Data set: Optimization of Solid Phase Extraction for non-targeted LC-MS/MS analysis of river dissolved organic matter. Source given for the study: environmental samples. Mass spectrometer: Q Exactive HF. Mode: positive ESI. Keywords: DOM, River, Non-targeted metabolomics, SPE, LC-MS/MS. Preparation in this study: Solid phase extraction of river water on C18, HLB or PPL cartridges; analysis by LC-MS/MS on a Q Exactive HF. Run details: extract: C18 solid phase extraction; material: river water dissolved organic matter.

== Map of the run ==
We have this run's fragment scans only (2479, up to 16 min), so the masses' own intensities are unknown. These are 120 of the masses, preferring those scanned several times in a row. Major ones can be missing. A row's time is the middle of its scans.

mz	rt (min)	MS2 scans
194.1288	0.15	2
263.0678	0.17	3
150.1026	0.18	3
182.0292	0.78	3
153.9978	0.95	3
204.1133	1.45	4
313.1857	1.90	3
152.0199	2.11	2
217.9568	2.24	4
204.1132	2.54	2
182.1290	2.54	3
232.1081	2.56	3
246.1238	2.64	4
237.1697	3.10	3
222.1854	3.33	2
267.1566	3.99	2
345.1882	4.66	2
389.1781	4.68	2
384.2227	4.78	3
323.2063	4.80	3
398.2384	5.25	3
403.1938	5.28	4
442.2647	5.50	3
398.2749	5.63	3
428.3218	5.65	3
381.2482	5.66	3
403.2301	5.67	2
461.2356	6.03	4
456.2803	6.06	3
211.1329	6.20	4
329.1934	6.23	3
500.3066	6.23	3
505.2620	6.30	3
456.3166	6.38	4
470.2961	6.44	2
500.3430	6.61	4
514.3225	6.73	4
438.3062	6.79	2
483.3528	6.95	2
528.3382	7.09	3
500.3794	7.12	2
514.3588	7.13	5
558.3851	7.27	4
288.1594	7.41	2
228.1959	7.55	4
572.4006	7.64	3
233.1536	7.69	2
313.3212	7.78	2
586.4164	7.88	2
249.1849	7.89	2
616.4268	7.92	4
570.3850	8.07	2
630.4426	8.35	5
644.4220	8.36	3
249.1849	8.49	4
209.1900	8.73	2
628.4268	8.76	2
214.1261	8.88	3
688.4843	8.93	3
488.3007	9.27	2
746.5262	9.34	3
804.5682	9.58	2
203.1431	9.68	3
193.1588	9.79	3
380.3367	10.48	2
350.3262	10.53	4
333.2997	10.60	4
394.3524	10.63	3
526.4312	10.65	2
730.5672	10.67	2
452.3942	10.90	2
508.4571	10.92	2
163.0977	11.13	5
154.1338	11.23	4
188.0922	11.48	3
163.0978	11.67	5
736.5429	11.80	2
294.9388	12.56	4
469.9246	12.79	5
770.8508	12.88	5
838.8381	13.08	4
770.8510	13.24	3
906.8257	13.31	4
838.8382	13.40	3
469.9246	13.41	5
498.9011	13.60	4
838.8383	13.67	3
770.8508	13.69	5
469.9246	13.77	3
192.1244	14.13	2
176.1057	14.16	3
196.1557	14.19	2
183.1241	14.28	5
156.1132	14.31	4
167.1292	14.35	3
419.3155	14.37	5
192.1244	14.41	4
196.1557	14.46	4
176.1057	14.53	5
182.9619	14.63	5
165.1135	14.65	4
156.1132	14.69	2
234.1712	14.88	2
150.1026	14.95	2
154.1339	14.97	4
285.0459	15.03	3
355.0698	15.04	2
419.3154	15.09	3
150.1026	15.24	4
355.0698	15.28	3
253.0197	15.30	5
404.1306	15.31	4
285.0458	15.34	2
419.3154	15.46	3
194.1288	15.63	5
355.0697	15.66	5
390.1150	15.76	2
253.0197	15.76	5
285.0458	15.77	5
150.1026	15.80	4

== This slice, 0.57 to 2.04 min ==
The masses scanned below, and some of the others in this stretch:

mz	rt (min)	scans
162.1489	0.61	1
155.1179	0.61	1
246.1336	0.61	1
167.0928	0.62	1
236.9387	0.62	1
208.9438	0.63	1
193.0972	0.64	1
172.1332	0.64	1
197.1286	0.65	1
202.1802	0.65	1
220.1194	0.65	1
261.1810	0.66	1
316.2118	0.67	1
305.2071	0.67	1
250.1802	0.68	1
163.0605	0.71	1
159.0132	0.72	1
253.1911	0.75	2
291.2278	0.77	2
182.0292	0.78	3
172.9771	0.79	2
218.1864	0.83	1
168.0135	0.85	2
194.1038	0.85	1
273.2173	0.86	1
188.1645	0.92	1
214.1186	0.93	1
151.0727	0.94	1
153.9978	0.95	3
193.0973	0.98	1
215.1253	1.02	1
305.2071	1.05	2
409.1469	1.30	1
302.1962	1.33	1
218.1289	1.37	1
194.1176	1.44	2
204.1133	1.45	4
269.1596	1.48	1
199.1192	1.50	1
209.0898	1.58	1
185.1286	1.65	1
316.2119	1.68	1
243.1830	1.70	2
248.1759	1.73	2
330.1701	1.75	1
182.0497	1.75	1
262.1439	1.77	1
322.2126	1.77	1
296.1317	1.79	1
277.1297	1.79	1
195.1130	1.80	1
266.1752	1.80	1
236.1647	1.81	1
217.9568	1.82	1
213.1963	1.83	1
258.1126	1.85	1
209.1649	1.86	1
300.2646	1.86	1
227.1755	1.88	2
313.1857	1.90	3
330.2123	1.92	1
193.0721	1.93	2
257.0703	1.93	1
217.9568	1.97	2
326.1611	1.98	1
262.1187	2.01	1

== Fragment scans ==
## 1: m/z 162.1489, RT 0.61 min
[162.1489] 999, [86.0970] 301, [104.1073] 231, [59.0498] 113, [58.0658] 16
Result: The ion is C8H20NO2+. Confidence 1.00. Class: Organonitrogen compounds.
Annotated peaks: m/z 58.0658 C3H8N+ (loss of C5H12O2); m/z 59.0498 C3H7O+ (loss of C5H13NO); m/z 86.0970 C5H12N+ (loss of C3H8O2); m/z 104.1073 C5H14NO+ (loss of C3H6O); m/z 162.1489 precursor
Possible structures for C8H20NO2 [M]+ (probability): bis(2-hydroxypropyl)-dimethylazanium, CC(O)C[N+](C)(C)CC(C)O 0.18; none of these 0.82

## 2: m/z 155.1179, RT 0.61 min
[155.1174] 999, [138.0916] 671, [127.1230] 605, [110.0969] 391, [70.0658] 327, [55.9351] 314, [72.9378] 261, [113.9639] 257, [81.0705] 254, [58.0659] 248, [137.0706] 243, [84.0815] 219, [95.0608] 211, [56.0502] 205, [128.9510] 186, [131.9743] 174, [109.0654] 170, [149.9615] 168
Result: The ion is C8H15N2O+. Confidence 0.98.
Annotated peaks: m/z 56.0502 C3H6N+ (loss of C5H9NO); m/z 58.0659 C3H8N+ (loss of C5H7NO); m/z 70.0658 C4H8N+ (loss of C4H7NO); m/z 81.0705 C6H9+ (loss of C2H6N2O); m/z 84.0815 C5H10N+ (loss of C3H5NO); m/z 95.0608 C5H7N2+ (loss of C3H8O); m/z 109.0654 C7H9O+ (loss of CH6N2); m/z 110.0969 C7H12N+ (loss of CH3NO); m/z 127.1230 C7H15N2+ (loss of CO); m/z 138.0916 C8H12NO+ (loss of NH3); m/z 155.1174 precursor

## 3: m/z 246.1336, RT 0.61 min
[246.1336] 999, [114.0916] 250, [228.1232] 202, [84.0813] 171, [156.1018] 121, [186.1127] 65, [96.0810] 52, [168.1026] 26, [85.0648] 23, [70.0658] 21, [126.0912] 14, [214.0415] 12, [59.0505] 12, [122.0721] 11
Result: The ion is C11H20NO5+. Confidence 0.99.
Annotated peaks: m/z 70.0658 C4H8N+ (loss of C7H12O5); m/z 84.0813 C5H10N+ (loss of C6H10O5); m/z 85.0648 C5H9O+ (loss of C6H11NO4); m/z 96.0810 C6H10N+ (loss of C5H10O5); m/z 114.0916 C6H12NO+ (loss of C5H8O4); m/z 126.0912 C7H12NO+ (loss of C4H8O4); m/z 156.1018 C8H14NO2+ (loss of C3H6O3); m/z 168.1026 C9H14NO2+ (loss of C2H6O3); m/z 186.1127 C9H16NO3+ (loss of C2H4O2); m/z 228.1232 C11H18NO4+ (loss of H2O); m/z 246.1336 precursor

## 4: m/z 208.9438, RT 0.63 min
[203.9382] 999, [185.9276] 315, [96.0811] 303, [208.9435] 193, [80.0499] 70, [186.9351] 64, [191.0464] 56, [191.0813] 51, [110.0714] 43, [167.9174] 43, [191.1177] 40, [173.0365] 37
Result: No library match. No formula scored well.

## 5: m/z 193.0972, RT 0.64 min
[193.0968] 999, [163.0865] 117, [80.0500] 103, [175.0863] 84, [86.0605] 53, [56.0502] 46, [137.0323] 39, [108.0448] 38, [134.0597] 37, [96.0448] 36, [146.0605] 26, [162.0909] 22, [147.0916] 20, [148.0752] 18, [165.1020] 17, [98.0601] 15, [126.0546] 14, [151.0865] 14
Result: Likely formula C10H12N2O2 ([M+H]+, ion C10H13N2O2+). Confidence 0.77.
Annotated peaks: m/z 56.0502 C3H6N+ (loss of C7H7NO2); m/z 80.0500 C5H6N+ (loss of C5H7NO2); m/z 86.0605 C4H8NO+ (loss of C6H5NO); m/z 96.0448 C5H6NO+ (loss of C5H7NO); m/z 98.0601 C5H8NO+ (loss of C5H5NO); m/z 108.0448 C6H6NO+ (loss of C4H7NO); m/z 126.0546 C6H8NO2+ (loss of C4H5N); m/z 134.0597 C8H8NO+ (loss of C2H5NO); m/z 146.0605 C9H8NO+ (loss of CH5NO); m/z 147.0916 C9H11N2+ (loss of CH2O2); m/z 148.0752 C9H10NO+ (loss of CH3NO); m/z 151.0865 C8H11N2O+ (loss of C2H2O); m/z 163.0865 C9H11N2O+ (loss of CH2O); m/z 165.1020 C9H13N2O+ (loss of CO); m/z 175.0863 C10H11N2O+ (loss of H2O); m/z 193.0968 precursor
Possible structures for C10H12N2O2 [M+H]+ (probability): 3-Hydroxycotinine, CN1C(=O)C(O)CC1c1cccnc1 0.25; none of these 0.75

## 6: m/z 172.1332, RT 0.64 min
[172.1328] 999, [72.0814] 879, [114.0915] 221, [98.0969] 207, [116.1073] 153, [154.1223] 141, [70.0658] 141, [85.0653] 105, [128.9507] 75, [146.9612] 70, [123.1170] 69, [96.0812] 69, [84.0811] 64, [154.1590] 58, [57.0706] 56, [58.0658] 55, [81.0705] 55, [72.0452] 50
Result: The ion is C9H18NO2+. Confidence 1.00.
Annotated peaks: m/z 57.0706 C4H9+ (loss of C5H9NO2); m/z 58.0658 C3H8N+ (loss of C6H10O2); m/z 70.0658 C4H8N+ (loss of C5H10O2); m/z 72.0452 C3H6NO+ (loss of C6H12O); m/z 72.0814 C4H10N+ (loss of C5H8O2); m/z 81.0705 C6H9+ (loss of C3H9NO2); m/z 84.0811 C5H10N+ (loss of C4H8O2); m/z 85.0653 C5H9O+ (loss of C4H9NO); m/z 96.0812 C6H10N+ (loss of C3H8O2); m/z 98.0969 C6H12N+ (loss of C3H6O2); m/z 114.0915 C6H12NO+ (loss of C3H6O); m/z 116.1073 C6H14NO+ (loss of C3H4O); m/z 154.1223 C9H16NO+ (loss of H2O); m/z 172.1328 precursor

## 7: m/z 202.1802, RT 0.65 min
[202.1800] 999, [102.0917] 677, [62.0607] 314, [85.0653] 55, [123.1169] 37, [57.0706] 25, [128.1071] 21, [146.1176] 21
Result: [M+H]+ of 4-Hydroxy-1-(2-hydroxyethyl)-2,2,6,6-tetramethylpiperidine (C11H23NO2); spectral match. CC1(C)CC(O)CC(C)(C)N1CCO.
Annotated peaks: m/z 62.0607 C2H8NO+ (loss of C9H16O); m/z 85.0653 C5H9O+ (loss of C6H15NO); m/z 102.0917 C5H12NO+ (loss of C6H12O); m/z 123.1169 C9H15+; m/z 128.1071 C7H14NO+ (loss of C4H10O); m/z 146.1176 C7H16NO2+ (loss of C4H8); m/z 202.1800 precursor

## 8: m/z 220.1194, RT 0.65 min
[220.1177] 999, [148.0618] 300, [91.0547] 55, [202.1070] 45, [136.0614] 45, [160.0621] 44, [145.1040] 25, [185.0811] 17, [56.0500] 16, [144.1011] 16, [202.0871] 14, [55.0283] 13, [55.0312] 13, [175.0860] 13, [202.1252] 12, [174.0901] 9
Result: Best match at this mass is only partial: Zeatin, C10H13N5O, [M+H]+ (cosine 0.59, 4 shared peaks). Tentative formulas, best first: C10H14N5O+ 0.95. Top candidate: [M+H]+ of C10H13N5O. If C10H14N5O+: fragment formulas: 160.0621 C7H6N5+, 148.0618 C6H6N5+, 136.0614 C5H6N5+, 91.0547 C7H7+, 56.0500 C3H6N+, 55.0283 C2H3N2+.

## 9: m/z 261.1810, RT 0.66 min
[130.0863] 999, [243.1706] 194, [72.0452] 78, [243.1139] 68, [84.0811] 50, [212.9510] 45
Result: Likely formula C12H24N2O4 ([M+H]+, ion C12H25N2O4+). Confidence 0.80. Class: Carboxylic acids and derivatives.
Annotated peaks: m/z 72.0452 C3H6NO+ (loss of C9H19NO3); m/z 84.0811 C5H10N+ (loss of C7H15NO4); m/z 130.0863 C6H12NO2+ (loss of C6H13NO2); m/z 243.1706 C12H23N2O3+ (loss of H2O)
Possible structures for C12H24N2O4 [M+H]+ (probability): CC(C)CC(NCCCCC(N)C(=O)O)C(=O)O 0.22; CC(C)CC(NC(CCCCN)C(=O)O)C(=O)O 0.04; none of these 0.74

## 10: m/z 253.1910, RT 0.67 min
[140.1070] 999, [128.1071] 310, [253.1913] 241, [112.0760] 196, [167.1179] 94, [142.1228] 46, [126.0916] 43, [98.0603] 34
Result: The ion is C14H25N2O2+. Confidence 1.00.
Annotated peaks: m/z 112.0760 C6H10NO+ (loss of C8H15NO); m/z 126.0916 C7H12NO+ (loss of C7H13NO); m/z 128.1071 C7H14NO+ (loss of C7H11NO); m/z 140.1070 C8H14NO+ (loss of C6H11NO); m/z 142.1228 C8H16NO+ (loss of C6H9NO); m/z 167.1179 C9H15N2O+ (loss of C5H10O); m/z 253.1913 precursor

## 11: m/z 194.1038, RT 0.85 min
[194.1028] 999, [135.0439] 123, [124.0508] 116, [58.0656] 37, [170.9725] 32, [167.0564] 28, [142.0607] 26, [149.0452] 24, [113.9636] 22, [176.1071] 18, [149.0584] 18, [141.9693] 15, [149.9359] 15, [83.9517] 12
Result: Likely formula C8H11N5O ([M+H]+, ion C8H12N5O+). Confidence 0.92.
Annotated peaks: m/z 58.0656 C3H8N+ (loss of C5H4N4O); m/z 124.0508 C5H6N3O+ (loss of C3H6N2); m/z 135.0439 C6H5N3O+•; m/z 149.0452 C6H5N4O+ (loss of C2H7N); m/z 149.0584 C7H7N3O+•; m/z 194.1028 precursor
Possible structures for C8H11N5O [M+H]+ (probability): 2-(dimethylamino)-9-methyl-1H-purin-6-one, CN(C)c1nc2c(ncn2C)c(=O)[nH]1 0.15; CN(C)c1nc(O)c2c(ncn2C)n1 0.07; 2-(dimethylamino)-3-methyl-7H-purin-6-one, CN(C)c1nc(=O)c2[nH]cnc2n1C 0.04; none of these 0.74

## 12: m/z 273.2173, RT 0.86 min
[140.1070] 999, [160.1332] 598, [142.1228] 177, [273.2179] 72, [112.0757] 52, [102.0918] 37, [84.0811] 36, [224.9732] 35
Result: The ion is C14H29N2O3+. Confidence 0.97.
Annotated peaks: m/z 112.0757 C6H10NO+ (loss of C8H19NO2); m/z 140.1070 C8H14NO+ (loss of C6H15NO2); m/z 142.1228 C8H16NO+ (loss of C6H13NO2); m/z 160.1332 C8H18NO2+ (loss of C6H11NO); m/z 273.2179 precursor

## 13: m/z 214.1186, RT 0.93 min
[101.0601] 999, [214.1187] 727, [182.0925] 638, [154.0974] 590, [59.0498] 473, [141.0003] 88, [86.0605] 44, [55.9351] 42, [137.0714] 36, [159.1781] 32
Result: Likely formula C9H15N3O3 ([M+H]+, ion C9H16N3O3+). Confidence 0.97.
Annotated peaks: m/z 59.0498 C3H7O+ (loss of C6H9N3O2); m/z 86.0605 C4H8NO+ (loss of C5H8N2O2); m/z 101.0601 C5H9O2+ (loss of C4H7N3O); m/z 154.0974 C7H12N3O+ (loss of C2H4O2); m/z 182.0925 C8H12N3O2+ (loss of CH4O); m/z 214.1187 precursor

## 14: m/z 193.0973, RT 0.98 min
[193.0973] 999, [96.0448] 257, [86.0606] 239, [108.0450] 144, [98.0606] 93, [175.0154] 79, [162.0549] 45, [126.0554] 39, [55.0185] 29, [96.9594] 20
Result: The ion is C10H13N2O2+. Confidence 0.96.
Annotated peaks: m/z 55.0185 C3H3O+ (loss of C7H10N2O); m/z 86.0606 C4H8NO+ (loss of C6H5NO); m/z 96.0448 C5H6NO+ (loss of C5H7NO); m/z 98.0606 C5H8NO+ (loss of C5H5NO); m/z 108.0450 C6H6NO+ (loss of C4H7NO); m/z 126.0554 C6H8NO2+ (loss of C4H5N); m/z 162.0549 C9H8NO2+ (loss of CH5N); m/z 193.0973 precursor

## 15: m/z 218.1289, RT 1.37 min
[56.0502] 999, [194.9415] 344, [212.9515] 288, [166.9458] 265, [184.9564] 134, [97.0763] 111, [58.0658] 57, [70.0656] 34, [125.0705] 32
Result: Noramidopyrine, CNc1c(C)n(C)n(-c2ccccc2)c1=O; C12H15N3O, [M+H]+. No standard was run. Confidence 0.90. Class: Azoles.
Annotated peaks: m/z 56.0502 C3H6N+ (loss of C9H10N2O); m/z 58.0658 C3H8N+ (loss of C9H8N2O); m/z 97.0763 C5H9N2+ (loss of C7H7NO)
Possible structures for C12H15N3O [M+H]+ (probability): Noramidopyrine, CNc1c(C)n(C)n(-c2ccccc2)c1=O 0.90; none of these 0.10

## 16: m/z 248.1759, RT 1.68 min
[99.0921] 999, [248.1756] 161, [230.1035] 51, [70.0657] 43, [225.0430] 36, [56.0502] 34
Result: Likely formula C14H21N3O ([M+H]+, ion C14H22N3O+). Confidence 1.00.
Annotated peaks: m/z 70.0657 C4H8N+ (loss of C10H14N2O); m/z 99.0921 C5H11N2+ (loss of C9H11NO); m/z 248.1756 precursor
Possible structures for C14H21N3O [M+H]+ (probability): N-(2,6-dimethylphenyl)-2-piperazin-1-ylacetamide, Cc1cccc(C)c1NC(=O)CN1CCNCC1 0.49; none of these 0.51

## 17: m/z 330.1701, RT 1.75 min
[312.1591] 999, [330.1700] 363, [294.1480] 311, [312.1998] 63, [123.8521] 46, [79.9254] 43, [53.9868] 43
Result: The ion is C19H24NO4+. Confidence 0.96.
Annotated peaks: m/z 312.1591 C19H22NO3+ (loss of H2O); m/z 330.1700 precursor
Possible structures for C19H23NO4 [M+H]+ (probability): Naloxol, C=CCN1CCC23c4c5ccc(O)c4OC2C(O)CCC3(O)C1C5 0.46; COc1ccc2c3c1OC1(C)C(=O)CCC4(O)C(C2)N(C)CCC314 0.06; C=CCN1CCC23CC(=O)CCC2(O)C1Cc1ccc(O)c(O)c13 0.05; none of these 0.43

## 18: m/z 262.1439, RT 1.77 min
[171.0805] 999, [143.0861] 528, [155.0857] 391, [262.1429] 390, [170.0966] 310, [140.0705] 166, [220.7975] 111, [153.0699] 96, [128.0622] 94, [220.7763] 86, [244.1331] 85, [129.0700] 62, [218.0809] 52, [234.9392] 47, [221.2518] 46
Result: The ion is C15H20NO3+. Confidence 1.00.
Annotated peaks: m/z 129.0700 C10H9+ (loss of C5H11NO3); m/z 140.0705 C7H10NO2+ (loss of C8H10O); m/z 143.0861 C11H11+ (loss of C4H9NO3); m/z 153.0699 C12H9+; m/z 155.0857 C12H11+ (loss of C3H9NO3); m/z 170.0966 C12H12N+ (loss of C3H8O3); m/z 171.0805 C12H11O+ (loss of C3H9NO2); m/z 218.0809 C12H12NO3+ (loss of C3H8); m/z 244.1331 C15H18NO2+ (loss of H2O); m/z 262.1429 precursor

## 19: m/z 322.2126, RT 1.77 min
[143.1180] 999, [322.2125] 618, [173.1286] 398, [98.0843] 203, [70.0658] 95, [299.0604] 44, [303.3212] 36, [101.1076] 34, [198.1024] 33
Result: Putatively O-Desarylranolazine (C17H27N3O3, [M+H]+): Cc1cccc(C)c1NC(=O)CN1CCN(CC(O)CO)CC1.
Annotated peaks: m/z 70.0658 C4H8N+; m/z 101.1076 C5H13N2+; m/z 143.1180 C7H15N2O+ (loss of C10H13NO2); m/z 173.1286 C8H17N2O2+ (piece *CN1CCN(CC(O)CO)CC1); m/z 322.2125 precursor

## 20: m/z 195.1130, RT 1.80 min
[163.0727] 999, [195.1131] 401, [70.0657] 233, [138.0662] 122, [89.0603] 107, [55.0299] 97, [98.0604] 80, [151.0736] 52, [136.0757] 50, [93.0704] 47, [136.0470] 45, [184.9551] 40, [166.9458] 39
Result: Ion formula probably C10H15N2O2+. This spectrum alone may not be enough to confirm it.

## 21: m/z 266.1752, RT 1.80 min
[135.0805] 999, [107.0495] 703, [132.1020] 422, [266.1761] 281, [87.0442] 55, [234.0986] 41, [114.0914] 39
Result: The ion is C15H24NO3+. Confidence 1.00.
Annotated peaks: m/z 87.0442 C4H7O2+ (loss of C11H17NO); m/z 107.0495 C7H7O+ (loss of C8H17NO2); m/z 132.1020 C6H14NO2+ (loss of C9H10O); m/z 135.0805 C9H11O+ (loss of C6H13NO2); m/z 266.1761 precursor

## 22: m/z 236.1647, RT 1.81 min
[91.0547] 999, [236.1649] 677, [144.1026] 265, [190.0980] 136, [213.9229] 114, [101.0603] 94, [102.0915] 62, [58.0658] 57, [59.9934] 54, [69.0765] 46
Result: The ion is C14H22NO2+. Confidence 0.99.
Annotated peaks: m/z 58.0658 C3H8N+ (loss of C11H14O2); m/z 91.0547 C7H7+ (loss of C7H15NO2); m/z 101.0603 C5H9O2+ (loss of C9H13N); m/z 102.0915 C5H12NO+ (loss of C9H10O); m/z 144.1026 C7H14NO2+ (loss of C7H8); m/z 236.1649 precursor
Possible structures for C14H22NO2 [M]+ (probability): C[N+](C)(CCCCC(=O)O)Cc1ccccc1 (in silico) 0.17; none of these 0.83

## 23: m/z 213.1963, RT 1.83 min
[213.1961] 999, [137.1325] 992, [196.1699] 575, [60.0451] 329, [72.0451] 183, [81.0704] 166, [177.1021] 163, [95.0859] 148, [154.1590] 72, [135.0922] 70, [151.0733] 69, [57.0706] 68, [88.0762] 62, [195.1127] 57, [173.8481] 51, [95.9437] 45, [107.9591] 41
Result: The ion is C12H25N2O+. Confidence 0.99.
Annotated peaks: m/z 57.0706 C4H9+ (loss of C8H16N2O); m/z 60.0451 C2H6NO+ (loss of C10H19N); m/z 72.0451 C3H6NO+ (loss of C9H19N); m/z 81.0704 C6H9+ (loss of C6H16N2O); m/z 88.0762 C4H10NO+ (loss of C8H15N); m/z 95.0859 C7H11+ (loss of C5H14N2O); m/z 137.1325 C10H17+ (loss of C2H8N2O); m/z 154.1590 C10H20N+ (loss of C2H5NO); m/z 196.1699 C12H22NO+ (loss of NH3); m/z 213.1961 precursor

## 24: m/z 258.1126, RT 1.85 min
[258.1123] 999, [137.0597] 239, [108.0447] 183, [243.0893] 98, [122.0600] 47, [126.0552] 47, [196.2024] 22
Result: Likely formula C15H15NO3 ([M+H]+, ion C15H16NO3+). Confidence 0.88.
Annotated peaks: m/z 108.0447 C6H6NO+ (loss of C9H10O2); m/z 122.0600 C7H8NO+ (loss of C8H8O2); m/z 126.0552 C6H8NO2+ (loss of C9H8O); m/z 137.0597 C8H9O2+ (loss of C7H7NO); m/z 243.0893 C14H13NO3+•; m/z 258.1123 precursor

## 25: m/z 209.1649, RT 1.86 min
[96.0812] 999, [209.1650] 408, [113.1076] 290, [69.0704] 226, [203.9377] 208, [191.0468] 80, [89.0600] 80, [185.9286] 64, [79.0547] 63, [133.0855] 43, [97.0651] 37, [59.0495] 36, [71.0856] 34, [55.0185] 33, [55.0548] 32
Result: The ion is C12H21N2O+. Confidence 0.97.
Annotated peaks: m/z 69.0704 C5H9+ (loss of C7H12N2O); m/z 79.0547 C6H7+ (loss of C6H14N2O); m/z 96.0812 C6H10N+ (loss of C6H11NO); m/z 113.1076 C6H13N2+ (loss of C6H8O); m/z 209.1650 precursor

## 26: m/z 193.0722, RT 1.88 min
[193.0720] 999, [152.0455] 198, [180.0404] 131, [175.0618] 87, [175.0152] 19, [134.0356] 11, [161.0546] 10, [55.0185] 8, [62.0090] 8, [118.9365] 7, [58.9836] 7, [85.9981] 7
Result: The ion is C8H9N4O2+. Confidence 0.99.
Annotated peaks: m/z 55.0185 C3H3O+ (loss of C5H6N4O); m/z 134.0356 C6H4N3O+ (loss of C2H5NO); m/z 152.0455 C6H6N3O2+ (loss of C2H3N); m/z 175.0618 C8H7N4O+ (loss of H2O); m/z 193.0720 precursor

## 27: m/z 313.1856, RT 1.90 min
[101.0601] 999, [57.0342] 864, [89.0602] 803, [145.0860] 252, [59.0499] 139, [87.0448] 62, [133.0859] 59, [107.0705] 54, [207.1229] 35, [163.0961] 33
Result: Likely formula C13H28O8 ([M+H]+, ion C13H29O8+). Confidence 1.00. Class: Glycerolipids.
Annotated peaks: m/z 57.0342 C3H5O+; m/z 59.0499 C3H7O+; m/z 87.0448 C4H7O2+; m/z 89.0602 C4H9O2+; m/z 101.0601 C5H9O2+; m/z 107.0705 C4H11O3+; m/z 133.0859 C6H13O3+ (loss of C7H16O5); m/z 145.0860 C7H13O3+
Possible structures for C13H28O8 [M+H]+ (probability): OCCOCCOCCOCC(O)COCCOCCO (in silico) 0.13; OCCOCCOCCOCC(CO)OCCOCCO 0.08; OCCOCCOCC(COCCO)OCCOCCO 0.04; pentaerythritol ethoxylate (3/4 EO/OH), OCCOCC(COCCO)(COCCO)COCCO 0.03; none of these 0.72

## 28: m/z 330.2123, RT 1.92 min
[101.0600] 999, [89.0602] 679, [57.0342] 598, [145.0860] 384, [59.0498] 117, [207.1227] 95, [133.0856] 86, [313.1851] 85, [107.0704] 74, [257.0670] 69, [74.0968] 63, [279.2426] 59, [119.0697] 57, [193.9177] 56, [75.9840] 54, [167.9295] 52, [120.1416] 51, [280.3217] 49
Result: Elutes with scan 27, and the two masses fit one molecule, C13H28O8, as [M+H]+ there and [M+NH4]+ here. The ion is then C13H32NO8+.
Annotated peaks: m/z 57.0342 C3H5O+; m/z 59.0498 C3H7O+; m/z 89.0602 C4H9O2+; m/z 101.0600 C5H9O2+; m/z 107.0704 C4H11O3+; m/z 119.0697 C5H11O3+; m/z 133.0856 C6H13O3+; m/z 145.0860 C7H13O3+
Possible structures for C13H28O8 [M+NH4]+ (probability): OCCOCCOCCOCC(O)COCCOCCO (in silico) 0.16; OCCOCCOCCOCC(CO)OCCOCCO 0.04; pentaerythritol ethoxylate (3/4 EO/OH), OCCOCC(COCCO)(COCCO)COCCO 0.03; none of these 0.77

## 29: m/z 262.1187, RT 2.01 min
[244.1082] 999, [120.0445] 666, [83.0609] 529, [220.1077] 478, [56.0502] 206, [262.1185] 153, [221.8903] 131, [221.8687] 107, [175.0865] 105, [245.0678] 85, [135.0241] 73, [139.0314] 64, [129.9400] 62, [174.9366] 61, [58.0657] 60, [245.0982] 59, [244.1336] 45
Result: Likely formula C13H15N3O3 ([M+H]+, ion C13H16N3O3+). Confidence 0.96. Class: Azoles.
Annotated peaks: m/z 56.0502 C3H6N+; m/z 58.0657 C3H8N+; m/z 83.0609 C4H7N2+ (loss of C9H9NO3); m/z 120.0445 C7H6NO+ (loss of C6H10N2O2); m/z 175.0865 C10H11N2O+ (loss of C3H5NO2); m/z 220.1077 C11H14N3O2+ (loss of C2H2O); m/z 244.1082 C13H14N3O2+ (loss of H2O); m/z 262.1185 precursor
Possible structures for C13H15N3O3 [M+H]+ (probability): CC(=O)Nc1c(C)n(C)n(-c2cccc(O)c2)c1=O (in silico) 0.12; CC(=O)Nc1c(C)n(C)n(-c2ccccc2O)c1=O (in silico) 0.05; none of these 0.83

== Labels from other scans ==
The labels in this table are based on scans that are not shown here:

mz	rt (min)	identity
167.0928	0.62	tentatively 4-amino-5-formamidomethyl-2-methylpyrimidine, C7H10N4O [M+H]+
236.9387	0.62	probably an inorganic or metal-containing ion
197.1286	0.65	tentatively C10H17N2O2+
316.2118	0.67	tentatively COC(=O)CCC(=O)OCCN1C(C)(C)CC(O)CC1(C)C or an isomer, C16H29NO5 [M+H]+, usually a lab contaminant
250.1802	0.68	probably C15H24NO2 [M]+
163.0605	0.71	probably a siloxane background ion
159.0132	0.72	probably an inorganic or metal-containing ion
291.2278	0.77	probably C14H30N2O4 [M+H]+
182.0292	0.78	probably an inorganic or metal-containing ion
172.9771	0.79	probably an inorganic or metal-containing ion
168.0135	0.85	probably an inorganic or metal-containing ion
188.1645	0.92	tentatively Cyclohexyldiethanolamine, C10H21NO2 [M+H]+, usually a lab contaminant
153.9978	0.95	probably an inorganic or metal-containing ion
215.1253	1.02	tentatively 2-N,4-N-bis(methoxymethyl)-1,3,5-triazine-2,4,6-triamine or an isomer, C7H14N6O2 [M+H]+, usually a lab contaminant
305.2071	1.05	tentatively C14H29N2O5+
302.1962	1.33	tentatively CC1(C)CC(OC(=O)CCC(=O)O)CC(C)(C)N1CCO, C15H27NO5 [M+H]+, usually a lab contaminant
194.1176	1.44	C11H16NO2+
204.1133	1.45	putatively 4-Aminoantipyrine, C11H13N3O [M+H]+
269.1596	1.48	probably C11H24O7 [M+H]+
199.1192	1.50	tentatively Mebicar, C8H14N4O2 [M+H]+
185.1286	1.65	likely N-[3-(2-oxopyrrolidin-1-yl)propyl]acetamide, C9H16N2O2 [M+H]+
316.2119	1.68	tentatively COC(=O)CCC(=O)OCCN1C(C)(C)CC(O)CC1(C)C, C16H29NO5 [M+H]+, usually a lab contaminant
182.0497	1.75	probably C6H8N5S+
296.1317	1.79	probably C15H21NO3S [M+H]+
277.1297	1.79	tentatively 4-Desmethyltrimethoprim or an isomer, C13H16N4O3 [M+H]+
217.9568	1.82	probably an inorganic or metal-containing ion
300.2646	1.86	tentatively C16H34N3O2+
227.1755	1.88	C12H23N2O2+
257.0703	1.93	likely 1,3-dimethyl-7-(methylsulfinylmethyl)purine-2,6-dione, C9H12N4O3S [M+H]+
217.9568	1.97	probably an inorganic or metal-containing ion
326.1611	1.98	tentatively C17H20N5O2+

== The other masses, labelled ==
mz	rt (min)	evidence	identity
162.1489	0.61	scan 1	C8H20NO2+
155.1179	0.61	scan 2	C8H15N2O+
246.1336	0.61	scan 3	C11H20NO5+
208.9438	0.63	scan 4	no label
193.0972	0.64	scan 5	probably C10H12N2O2 [M+H]+
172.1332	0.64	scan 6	C9H18NO2+
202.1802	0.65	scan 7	putatively 4-Hydroxy-1-(2-hydroxyethyl)-2,2,6,6-tetramethylpiperidine, C11H23NO2 [M+H]+, usually a lab contaminant
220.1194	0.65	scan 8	no label
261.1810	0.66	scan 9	probably C12H24N2O4 [M+H]+
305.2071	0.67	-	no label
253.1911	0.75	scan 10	C14H25N2O2+
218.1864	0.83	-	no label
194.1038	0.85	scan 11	probably C8H11N5O [M+H]+
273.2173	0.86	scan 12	C14H29N2O3+
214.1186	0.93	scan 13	probably C9H15N3O3 [M+H]+
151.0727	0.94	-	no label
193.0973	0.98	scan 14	C10H13N2O2+
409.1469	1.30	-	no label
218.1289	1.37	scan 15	Noramidopyrine, C12H15N3O [M+H]+
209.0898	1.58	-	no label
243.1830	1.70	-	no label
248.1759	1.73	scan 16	probably C14H21N3O [M+H]+
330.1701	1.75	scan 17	C19H24NO4+
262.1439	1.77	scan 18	C15H20NO3+
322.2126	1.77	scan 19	putatively O-Desarylranolazine, C17H27N3O3 [M+H]+
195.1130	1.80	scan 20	tentatively C10H15N2O2+
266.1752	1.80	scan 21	C15H24NO3+
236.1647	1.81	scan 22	C14H22NO2+
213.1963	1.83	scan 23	C12H25N2O+
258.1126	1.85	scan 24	probably C15H15NO3 [M+H]+
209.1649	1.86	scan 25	C12H21N2O+
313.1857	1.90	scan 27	probably C13H28O8 [M+H]+
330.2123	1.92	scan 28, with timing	probably [M+NH4]+ of the molecule that gives 313.1857 (C13H28O8)
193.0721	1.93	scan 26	C8H9N4O2+
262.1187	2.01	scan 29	probably C13H15N3O3 [M+H]+

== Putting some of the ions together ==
- At 1.90 min, 2 masses probably come from one molecule, C13H28O8: 313.1857 [M+H]+ and 330.2123 [M+NH4]+.